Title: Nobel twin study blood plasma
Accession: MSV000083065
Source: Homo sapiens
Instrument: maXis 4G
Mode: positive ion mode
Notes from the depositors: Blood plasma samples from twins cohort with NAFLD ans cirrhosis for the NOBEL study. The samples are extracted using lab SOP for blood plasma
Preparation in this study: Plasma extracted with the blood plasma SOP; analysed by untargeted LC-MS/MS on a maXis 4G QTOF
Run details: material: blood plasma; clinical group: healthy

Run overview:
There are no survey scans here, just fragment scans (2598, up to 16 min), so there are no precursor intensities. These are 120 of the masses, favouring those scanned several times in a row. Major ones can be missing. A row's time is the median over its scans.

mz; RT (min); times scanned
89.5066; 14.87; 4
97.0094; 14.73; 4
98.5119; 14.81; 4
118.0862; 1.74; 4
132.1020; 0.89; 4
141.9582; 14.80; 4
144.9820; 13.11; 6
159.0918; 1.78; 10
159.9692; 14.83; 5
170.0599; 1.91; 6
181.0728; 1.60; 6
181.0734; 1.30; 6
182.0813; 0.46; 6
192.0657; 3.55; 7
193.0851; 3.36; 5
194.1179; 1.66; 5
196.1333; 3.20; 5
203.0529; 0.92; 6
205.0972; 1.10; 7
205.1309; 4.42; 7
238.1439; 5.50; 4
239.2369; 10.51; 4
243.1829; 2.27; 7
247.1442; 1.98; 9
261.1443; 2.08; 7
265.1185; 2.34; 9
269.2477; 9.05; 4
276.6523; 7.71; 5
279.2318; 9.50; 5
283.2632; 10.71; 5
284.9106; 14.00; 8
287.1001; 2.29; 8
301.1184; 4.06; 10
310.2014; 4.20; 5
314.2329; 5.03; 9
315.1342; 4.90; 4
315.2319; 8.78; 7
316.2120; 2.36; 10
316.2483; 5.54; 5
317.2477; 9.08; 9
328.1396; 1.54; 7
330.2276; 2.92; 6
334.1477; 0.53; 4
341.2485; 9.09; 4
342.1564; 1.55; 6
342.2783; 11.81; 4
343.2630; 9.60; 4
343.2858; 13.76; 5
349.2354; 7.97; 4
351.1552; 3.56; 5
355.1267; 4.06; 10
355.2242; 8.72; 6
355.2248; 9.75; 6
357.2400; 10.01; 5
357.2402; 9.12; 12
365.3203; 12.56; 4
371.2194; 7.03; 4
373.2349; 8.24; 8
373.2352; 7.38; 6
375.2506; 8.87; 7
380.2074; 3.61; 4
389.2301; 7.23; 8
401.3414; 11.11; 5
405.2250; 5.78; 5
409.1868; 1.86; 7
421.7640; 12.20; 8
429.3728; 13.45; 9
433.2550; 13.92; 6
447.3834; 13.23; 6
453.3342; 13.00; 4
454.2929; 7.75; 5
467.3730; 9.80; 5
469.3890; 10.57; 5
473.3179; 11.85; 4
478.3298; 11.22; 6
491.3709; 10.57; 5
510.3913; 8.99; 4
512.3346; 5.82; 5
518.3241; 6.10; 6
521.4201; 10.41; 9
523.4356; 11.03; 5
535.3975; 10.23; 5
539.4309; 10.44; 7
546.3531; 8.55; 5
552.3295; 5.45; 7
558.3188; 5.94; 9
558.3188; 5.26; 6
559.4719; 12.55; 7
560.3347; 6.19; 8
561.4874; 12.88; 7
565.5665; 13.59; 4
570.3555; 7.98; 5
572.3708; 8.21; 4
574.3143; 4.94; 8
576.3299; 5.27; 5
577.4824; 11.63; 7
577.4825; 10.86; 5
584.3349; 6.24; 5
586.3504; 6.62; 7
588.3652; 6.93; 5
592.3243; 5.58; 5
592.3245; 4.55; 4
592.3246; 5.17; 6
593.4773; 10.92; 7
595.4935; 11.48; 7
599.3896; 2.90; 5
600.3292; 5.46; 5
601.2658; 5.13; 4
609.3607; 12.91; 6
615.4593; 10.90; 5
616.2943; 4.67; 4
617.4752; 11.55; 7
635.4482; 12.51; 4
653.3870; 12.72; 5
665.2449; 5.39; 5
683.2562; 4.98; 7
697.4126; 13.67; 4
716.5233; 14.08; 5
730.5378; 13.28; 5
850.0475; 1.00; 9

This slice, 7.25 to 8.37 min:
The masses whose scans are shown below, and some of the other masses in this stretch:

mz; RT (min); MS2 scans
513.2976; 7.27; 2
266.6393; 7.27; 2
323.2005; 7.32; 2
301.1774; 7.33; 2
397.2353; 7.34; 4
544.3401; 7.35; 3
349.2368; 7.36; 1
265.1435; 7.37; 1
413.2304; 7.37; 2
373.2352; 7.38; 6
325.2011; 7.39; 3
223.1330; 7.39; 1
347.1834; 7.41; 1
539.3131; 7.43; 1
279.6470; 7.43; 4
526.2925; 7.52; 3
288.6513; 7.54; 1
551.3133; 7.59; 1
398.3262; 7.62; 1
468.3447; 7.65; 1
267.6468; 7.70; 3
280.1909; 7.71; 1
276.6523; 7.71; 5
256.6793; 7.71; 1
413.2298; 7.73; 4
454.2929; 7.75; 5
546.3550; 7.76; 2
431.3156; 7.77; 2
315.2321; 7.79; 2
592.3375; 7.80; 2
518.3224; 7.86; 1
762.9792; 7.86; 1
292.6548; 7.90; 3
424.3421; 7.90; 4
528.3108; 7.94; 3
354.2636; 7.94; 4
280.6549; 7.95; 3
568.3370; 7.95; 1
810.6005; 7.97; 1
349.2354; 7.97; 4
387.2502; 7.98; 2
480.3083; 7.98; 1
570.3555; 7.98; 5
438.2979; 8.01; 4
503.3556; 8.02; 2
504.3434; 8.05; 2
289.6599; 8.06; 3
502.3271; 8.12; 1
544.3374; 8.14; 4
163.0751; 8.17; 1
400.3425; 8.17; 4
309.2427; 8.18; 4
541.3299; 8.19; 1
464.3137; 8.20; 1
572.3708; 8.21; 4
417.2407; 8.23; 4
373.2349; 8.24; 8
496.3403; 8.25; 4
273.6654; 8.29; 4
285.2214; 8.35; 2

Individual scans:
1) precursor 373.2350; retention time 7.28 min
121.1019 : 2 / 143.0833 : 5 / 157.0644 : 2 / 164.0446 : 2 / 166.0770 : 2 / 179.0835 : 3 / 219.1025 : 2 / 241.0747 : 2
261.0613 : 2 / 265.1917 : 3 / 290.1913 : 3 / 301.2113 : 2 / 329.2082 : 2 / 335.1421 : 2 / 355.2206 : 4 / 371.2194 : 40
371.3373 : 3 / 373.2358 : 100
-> Ion C21H34NaO4+, likely [M+Na]+ of C21H34O4; structure open.

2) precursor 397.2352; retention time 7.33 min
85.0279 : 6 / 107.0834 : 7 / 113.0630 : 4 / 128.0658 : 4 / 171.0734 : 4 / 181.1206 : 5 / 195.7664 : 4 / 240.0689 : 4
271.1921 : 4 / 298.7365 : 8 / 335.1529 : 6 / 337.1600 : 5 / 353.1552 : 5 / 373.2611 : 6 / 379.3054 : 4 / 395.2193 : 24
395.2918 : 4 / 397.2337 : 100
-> Best ion formula, uncertain: C23H34NaO4+.

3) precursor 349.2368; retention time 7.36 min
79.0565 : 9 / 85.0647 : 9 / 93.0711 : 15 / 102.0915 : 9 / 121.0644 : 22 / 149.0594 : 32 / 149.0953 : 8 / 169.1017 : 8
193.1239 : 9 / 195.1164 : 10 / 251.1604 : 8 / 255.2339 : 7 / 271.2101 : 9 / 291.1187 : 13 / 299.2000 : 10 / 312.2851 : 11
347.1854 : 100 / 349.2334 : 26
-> Assigned product ions: 299.2000 C20H27O2+, 149.0594 C9H9O2+, 121.0644 C8H9O+. Best ion formula, uncertain: C21H33O4+.

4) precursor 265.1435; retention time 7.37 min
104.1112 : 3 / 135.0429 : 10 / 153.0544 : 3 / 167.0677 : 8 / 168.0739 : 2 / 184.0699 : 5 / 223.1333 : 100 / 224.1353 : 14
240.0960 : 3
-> Ion C15H21O4+, likely [M+H]+ of C15H20O4; structure open. A better scan would help confirm this. (p = 0.85)

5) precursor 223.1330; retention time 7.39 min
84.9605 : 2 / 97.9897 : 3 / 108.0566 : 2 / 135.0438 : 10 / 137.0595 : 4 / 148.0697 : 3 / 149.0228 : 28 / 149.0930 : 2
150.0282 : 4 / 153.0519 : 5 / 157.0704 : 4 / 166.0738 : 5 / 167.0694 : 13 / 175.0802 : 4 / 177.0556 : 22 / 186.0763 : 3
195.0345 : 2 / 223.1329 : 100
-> Best ion formula, uncertain: C13H19O3+.

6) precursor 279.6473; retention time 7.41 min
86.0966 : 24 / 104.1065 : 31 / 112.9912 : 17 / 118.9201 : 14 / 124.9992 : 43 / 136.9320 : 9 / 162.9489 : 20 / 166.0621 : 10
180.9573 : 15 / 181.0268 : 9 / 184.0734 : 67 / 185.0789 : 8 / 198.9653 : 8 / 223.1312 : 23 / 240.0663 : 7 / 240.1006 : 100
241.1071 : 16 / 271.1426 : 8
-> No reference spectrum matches. No formula scored well.

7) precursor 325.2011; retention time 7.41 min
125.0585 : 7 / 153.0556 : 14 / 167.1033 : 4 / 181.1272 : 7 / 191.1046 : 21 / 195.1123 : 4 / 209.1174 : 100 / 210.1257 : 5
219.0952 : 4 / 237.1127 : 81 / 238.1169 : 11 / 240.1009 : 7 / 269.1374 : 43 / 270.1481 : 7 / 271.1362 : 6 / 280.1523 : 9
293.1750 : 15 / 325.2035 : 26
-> Best ion formula, uncertain: C18H29O5+. The call may need more than this one scan. (p = 0.65)

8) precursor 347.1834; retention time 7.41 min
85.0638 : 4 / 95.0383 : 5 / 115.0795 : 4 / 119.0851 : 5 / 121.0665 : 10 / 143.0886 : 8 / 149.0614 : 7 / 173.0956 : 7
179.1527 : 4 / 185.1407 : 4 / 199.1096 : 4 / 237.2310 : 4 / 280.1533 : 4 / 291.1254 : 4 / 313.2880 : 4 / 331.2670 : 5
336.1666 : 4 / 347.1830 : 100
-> Best ion formula, uncertain: C18H28NaO5+. This ion alone may not settle the call.

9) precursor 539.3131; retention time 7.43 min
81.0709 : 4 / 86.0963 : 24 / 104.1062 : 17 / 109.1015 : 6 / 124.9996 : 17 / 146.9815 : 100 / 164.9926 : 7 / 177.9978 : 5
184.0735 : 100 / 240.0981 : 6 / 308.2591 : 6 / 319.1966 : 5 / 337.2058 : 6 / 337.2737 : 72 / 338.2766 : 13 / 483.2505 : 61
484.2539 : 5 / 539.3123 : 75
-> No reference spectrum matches. No formula scored well. Losses from the precursor: C4H8 to 483.2505. Fragments with one fitting formula: 109.1015 C8H13+, 86.0963 C5H12N+.

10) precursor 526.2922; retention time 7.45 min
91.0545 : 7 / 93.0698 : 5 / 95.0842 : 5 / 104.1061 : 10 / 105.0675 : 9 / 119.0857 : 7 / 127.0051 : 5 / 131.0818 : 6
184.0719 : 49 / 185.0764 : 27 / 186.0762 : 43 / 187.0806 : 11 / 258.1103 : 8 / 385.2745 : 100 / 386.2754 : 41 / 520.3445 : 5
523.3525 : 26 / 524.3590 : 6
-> The ion is C27H45NO7P+. A better scan would help confirm this.

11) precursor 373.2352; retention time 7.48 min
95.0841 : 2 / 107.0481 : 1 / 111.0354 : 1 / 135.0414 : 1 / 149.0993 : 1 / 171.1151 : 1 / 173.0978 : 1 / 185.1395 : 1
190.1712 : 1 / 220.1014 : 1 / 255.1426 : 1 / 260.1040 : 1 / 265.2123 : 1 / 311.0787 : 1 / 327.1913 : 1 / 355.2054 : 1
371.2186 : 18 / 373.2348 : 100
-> Best ion formula, uncertain: C21H34NaO4+.

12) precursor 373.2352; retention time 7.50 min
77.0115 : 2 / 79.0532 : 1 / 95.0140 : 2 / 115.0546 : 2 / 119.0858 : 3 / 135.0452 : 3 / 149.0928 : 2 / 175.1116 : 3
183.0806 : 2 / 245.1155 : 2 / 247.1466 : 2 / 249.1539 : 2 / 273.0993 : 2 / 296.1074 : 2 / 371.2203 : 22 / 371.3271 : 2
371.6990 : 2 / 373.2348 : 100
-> Best ion formula, uncertain: C21H34NaO4+.

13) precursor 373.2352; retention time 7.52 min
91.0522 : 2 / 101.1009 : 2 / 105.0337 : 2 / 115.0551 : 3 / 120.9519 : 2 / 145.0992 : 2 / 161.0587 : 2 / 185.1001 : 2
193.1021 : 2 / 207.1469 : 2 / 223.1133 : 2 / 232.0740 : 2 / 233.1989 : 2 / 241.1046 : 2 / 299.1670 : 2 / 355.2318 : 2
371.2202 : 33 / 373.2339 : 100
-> Ion C21H34NaO4+, likely [M+Na]+ of C21H34O4; structure open.

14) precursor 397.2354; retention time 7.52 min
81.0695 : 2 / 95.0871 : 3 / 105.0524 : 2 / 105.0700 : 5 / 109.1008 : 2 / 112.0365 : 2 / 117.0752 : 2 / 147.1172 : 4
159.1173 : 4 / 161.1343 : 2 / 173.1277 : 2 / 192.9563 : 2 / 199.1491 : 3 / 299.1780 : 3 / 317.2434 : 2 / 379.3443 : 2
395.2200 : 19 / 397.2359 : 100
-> Best ion formula, uncertain: C23H34NaO4+.

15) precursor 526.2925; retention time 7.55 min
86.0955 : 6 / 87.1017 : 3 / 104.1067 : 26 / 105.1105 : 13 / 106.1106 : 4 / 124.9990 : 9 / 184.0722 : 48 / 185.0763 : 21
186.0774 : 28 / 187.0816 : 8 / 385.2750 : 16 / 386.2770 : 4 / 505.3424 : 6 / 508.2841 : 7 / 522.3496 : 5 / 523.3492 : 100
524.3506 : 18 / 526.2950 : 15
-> Assigned ions: 184.0722 C5H15NO4P+, 104.1067 C5H14NO+. Best ion formula, uncertain: C27H45NO7P+. Much of the strong signal is not assigned to this ion.

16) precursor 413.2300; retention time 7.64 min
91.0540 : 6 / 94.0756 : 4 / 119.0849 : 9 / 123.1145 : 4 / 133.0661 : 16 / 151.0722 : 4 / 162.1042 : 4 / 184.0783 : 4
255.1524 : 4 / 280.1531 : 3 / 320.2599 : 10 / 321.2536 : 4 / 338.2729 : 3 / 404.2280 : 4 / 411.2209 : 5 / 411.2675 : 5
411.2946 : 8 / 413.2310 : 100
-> Best ion formula, uncertain: C23H34NaO5+.

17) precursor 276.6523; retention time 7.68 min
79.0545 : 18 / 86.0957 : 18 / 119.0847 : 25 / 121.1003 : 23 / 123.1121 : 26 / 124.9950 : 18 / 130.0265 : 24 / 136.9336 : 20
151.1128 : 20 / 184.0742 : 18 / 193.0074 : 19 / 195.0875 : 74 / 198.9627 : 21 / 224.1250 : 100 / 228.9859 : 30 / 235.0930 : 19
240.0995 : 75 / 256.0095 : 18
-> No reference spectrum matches. No formula scored well.

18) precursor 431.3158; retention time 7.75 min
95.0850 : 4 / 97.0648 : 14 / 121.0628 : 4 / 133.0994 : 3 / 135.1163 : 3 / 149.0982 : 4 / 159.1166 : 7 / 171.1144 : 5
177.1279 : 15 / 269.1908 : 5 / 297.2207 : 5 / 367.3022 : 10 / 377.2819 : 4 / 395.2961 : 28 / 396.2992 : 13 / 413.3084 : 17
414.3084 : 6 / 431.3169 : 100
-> Fragment formulas: 177.1279 C12H17O+, 159.1166 C12H15+, 97.0648 C6H9O+. [M+H]+ of C27H42O4; best candidate, uncertain: CC(CCCC(C)C1CCC2C3C(O)CC4=CC(=O)CCC4(C)C3CCC12C)C(=O)O.

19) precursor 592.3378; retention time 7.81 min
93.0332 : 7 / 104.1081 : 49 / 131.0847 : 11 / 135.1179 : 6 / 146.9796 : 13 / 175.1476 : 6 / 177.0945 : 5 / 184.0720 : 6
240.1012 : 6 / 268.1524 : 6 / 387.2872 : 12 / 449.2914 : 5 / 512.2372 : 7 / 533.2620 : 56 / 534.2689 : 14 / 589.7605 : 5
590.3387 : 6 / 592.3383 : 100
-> Likely the lipid LPC 22:5 (C30H52NO7P, [M+Na]+). (p = 0.75)

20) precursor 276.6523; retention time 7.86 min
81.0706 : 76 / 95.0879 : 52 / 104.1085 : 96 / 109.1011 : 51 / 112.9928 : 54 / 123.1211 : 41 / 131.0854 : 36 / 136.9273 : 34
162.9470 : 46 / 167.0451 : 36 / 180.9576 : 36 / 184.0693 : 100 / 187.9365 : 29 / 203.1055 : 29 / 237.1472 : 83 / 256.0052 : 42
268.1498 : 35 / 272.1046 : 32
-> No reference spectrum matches. No formula scored well.

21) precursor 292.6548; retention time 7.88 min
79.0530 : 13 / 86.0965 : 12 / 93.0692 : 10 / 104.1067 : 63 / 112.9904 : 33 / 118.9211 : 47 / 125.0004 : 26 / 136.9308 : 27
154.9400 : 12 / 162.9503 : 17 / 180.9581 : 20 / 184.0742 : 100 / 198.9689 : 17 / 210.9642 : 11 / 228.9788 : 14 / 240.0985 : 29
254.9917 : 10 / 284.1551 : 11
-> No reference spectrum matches. No formula scored well. Fragments with one fitting formula: 86.0965 C5H12N+.

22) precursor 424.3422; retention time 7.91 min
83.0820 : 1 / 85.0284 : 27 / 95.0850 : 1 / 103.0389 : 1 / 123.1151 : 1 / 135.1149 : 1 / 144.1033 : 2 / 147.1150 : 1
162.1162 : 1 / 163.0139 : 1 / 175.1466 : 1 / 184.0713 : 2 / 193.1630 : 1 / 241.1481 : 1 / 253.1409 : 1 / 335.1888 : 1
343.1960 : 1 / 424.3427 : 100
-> The ion is C25H46NO4+. A better scan would help confirm this. (p = 0.97)

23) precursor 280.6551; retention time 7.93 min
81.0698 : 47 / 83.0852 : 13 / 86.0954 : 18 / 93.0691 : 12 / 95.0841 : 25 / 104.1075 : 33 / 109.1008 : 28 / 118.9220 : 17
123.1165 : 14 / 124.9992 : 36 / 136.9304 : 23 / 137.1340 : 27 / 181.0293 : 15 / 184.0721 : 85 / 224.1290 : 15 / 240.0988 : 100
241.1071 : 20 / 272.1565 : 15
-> Likely inorganic or metal-containing ion. A better scan would help confirm this. (p = 0.78)

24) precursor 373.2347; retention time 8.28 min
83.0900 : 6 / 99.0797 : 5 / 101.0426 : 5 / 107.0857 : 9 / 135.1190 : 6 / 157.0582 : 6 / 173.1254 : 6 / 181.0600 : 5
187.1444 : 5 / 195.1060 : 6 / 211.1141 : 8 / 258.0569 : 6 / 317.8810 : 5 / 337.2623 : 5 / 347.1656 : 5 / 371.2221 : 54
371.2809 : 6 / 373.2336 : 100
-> Best ion formula, uncertain: C21H34NaO4+.

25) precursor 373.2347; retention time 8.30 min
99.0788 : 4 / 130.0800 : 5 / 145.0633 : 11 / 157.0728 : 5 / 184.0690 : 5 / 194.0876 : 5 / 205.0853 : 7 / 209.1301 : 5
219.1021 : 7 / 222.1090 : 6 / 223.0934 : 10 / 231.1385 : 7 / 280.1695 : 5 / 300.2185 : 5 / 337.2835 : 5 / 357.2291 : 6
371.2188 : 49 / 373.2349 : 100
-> Best ion formula, uncertain: C21H34NaO4+.

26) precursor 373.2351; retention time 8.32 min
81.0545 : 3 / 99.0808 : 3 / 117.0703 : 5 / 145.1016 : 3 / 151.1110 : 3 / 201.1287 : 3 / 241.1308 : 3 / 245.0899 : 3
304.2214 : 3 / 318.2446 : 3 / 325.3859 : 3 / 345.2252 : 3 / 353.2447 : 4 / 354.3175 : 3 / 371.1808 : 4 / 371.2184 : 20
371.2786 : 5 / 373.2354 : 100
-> Best ion formula, uncertain: C21H34NaO4+.

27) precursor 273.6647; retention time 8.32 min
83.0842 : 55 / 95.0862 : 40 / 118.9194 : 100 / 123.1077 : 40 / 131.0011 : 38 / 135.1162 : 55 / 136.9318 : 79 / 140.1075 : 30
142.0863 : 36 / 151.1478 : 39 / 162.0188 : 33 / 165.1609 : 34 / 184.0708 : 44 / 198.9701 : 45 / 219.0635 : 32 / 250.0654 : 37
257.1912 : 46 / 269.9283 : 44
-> Likely inorganic or metal-containing ion. A better scan would help confirm this. (p = 0.70)

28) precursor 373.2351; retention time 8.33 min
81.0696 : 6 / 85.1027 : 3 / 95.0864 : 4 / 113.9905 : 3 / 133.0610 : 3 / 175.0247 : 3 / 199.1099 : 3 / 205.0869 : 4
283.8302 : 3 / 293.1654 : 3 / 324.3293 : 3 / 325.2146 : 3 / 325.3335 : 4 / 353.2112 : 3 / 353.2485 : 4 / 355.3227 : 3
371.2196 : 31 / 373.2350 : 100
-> The ion is C21H34NaO4+.

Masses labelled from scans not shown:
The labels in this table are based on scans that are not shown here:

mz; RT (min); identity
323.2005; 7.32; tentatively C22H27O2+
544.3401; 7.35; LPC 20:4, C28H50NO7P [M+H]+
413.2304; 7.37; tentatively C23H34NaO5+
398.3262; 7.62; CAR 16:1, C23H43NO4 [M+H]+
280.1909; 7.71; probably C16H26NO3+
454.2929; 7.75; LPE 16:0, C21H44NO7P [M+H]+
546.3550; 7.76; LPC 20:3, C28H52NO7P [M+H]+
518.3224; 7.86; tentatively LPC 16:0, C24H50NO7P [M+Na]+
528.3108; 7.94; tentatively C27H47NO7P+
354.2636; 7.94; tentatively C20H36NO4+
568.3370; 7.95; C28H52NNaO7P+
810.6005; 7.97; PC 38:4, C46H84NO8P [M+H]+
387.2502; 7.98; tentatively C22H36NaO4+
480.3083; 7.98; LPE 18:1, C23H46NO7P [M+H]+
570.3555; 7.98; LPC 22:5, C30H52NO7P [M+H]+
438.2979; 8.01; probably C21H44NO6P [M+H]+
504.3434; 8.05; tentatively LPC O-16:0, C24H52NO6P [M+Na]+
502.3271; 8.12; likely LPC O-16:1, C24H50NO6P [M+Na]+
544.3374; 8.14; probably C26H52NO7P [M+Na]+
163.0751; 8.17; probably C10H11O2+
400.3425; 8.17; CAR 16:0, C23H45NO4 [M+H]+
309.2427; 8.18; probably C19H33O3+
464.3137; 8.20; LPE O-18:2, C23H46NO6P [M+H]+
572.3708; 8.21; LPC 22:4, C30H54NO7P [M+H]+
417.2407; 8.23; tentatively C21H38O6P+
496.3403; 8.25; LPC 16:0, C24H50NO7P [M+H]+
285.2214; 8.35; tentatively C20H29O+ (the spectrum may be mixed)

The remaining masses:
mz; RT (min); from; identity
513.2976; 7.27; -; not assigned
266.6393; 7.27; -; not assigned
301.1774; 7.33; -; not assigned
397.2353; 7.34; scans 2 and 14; tentatively C23H34NaO4+
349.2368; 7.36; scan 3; tentatively C21H33O4+
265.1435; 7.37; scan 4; probably C15H20O4 [M+H]+
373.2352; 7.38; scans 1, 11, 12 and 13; probably C21H34O4 [M+Na]+
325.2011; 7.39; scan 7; tentatively C18H29O5+
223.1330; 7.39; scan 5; tentatively C13H19O3+
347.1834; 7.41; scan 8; tentatively C18H28NaO5+
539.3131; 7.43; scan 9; not assigned
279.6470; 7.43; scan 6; not assigned
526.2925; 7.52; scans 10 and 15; probably C27H45NO7P+
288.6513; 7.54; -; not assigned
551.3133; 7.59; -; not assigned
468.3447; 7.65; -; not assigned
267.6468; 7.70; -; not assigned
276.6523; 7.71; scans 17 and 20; not assigned
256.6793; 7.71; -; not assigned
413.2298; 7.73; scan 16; tentatively C23H34NaO5+
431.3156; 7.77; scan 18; tentatively CC(CCCC(C)C1CCC2C3C(O)CC4=CC(=O)CCC4(C)C3CCC12C)C(=O)O, C27H42O4 [M+H]+
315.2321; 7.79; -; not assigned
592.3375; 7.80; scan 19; likely LPC 22:5, C30H52NO7P [M+Na]+
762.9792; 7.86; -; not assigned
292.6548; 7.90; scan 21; not assigned
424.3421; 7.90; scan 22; probably C25H46NO4+
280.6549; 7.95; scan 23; probably an inorganic or metal-containing ion
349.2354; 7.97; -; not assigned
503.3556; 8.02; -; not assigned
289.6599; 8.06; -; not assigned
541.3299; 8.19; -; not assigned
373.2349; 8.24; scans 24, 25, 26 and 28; tentatively C21H34NaO4+
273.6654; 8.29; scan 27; probably an inorganic or metal-containing ion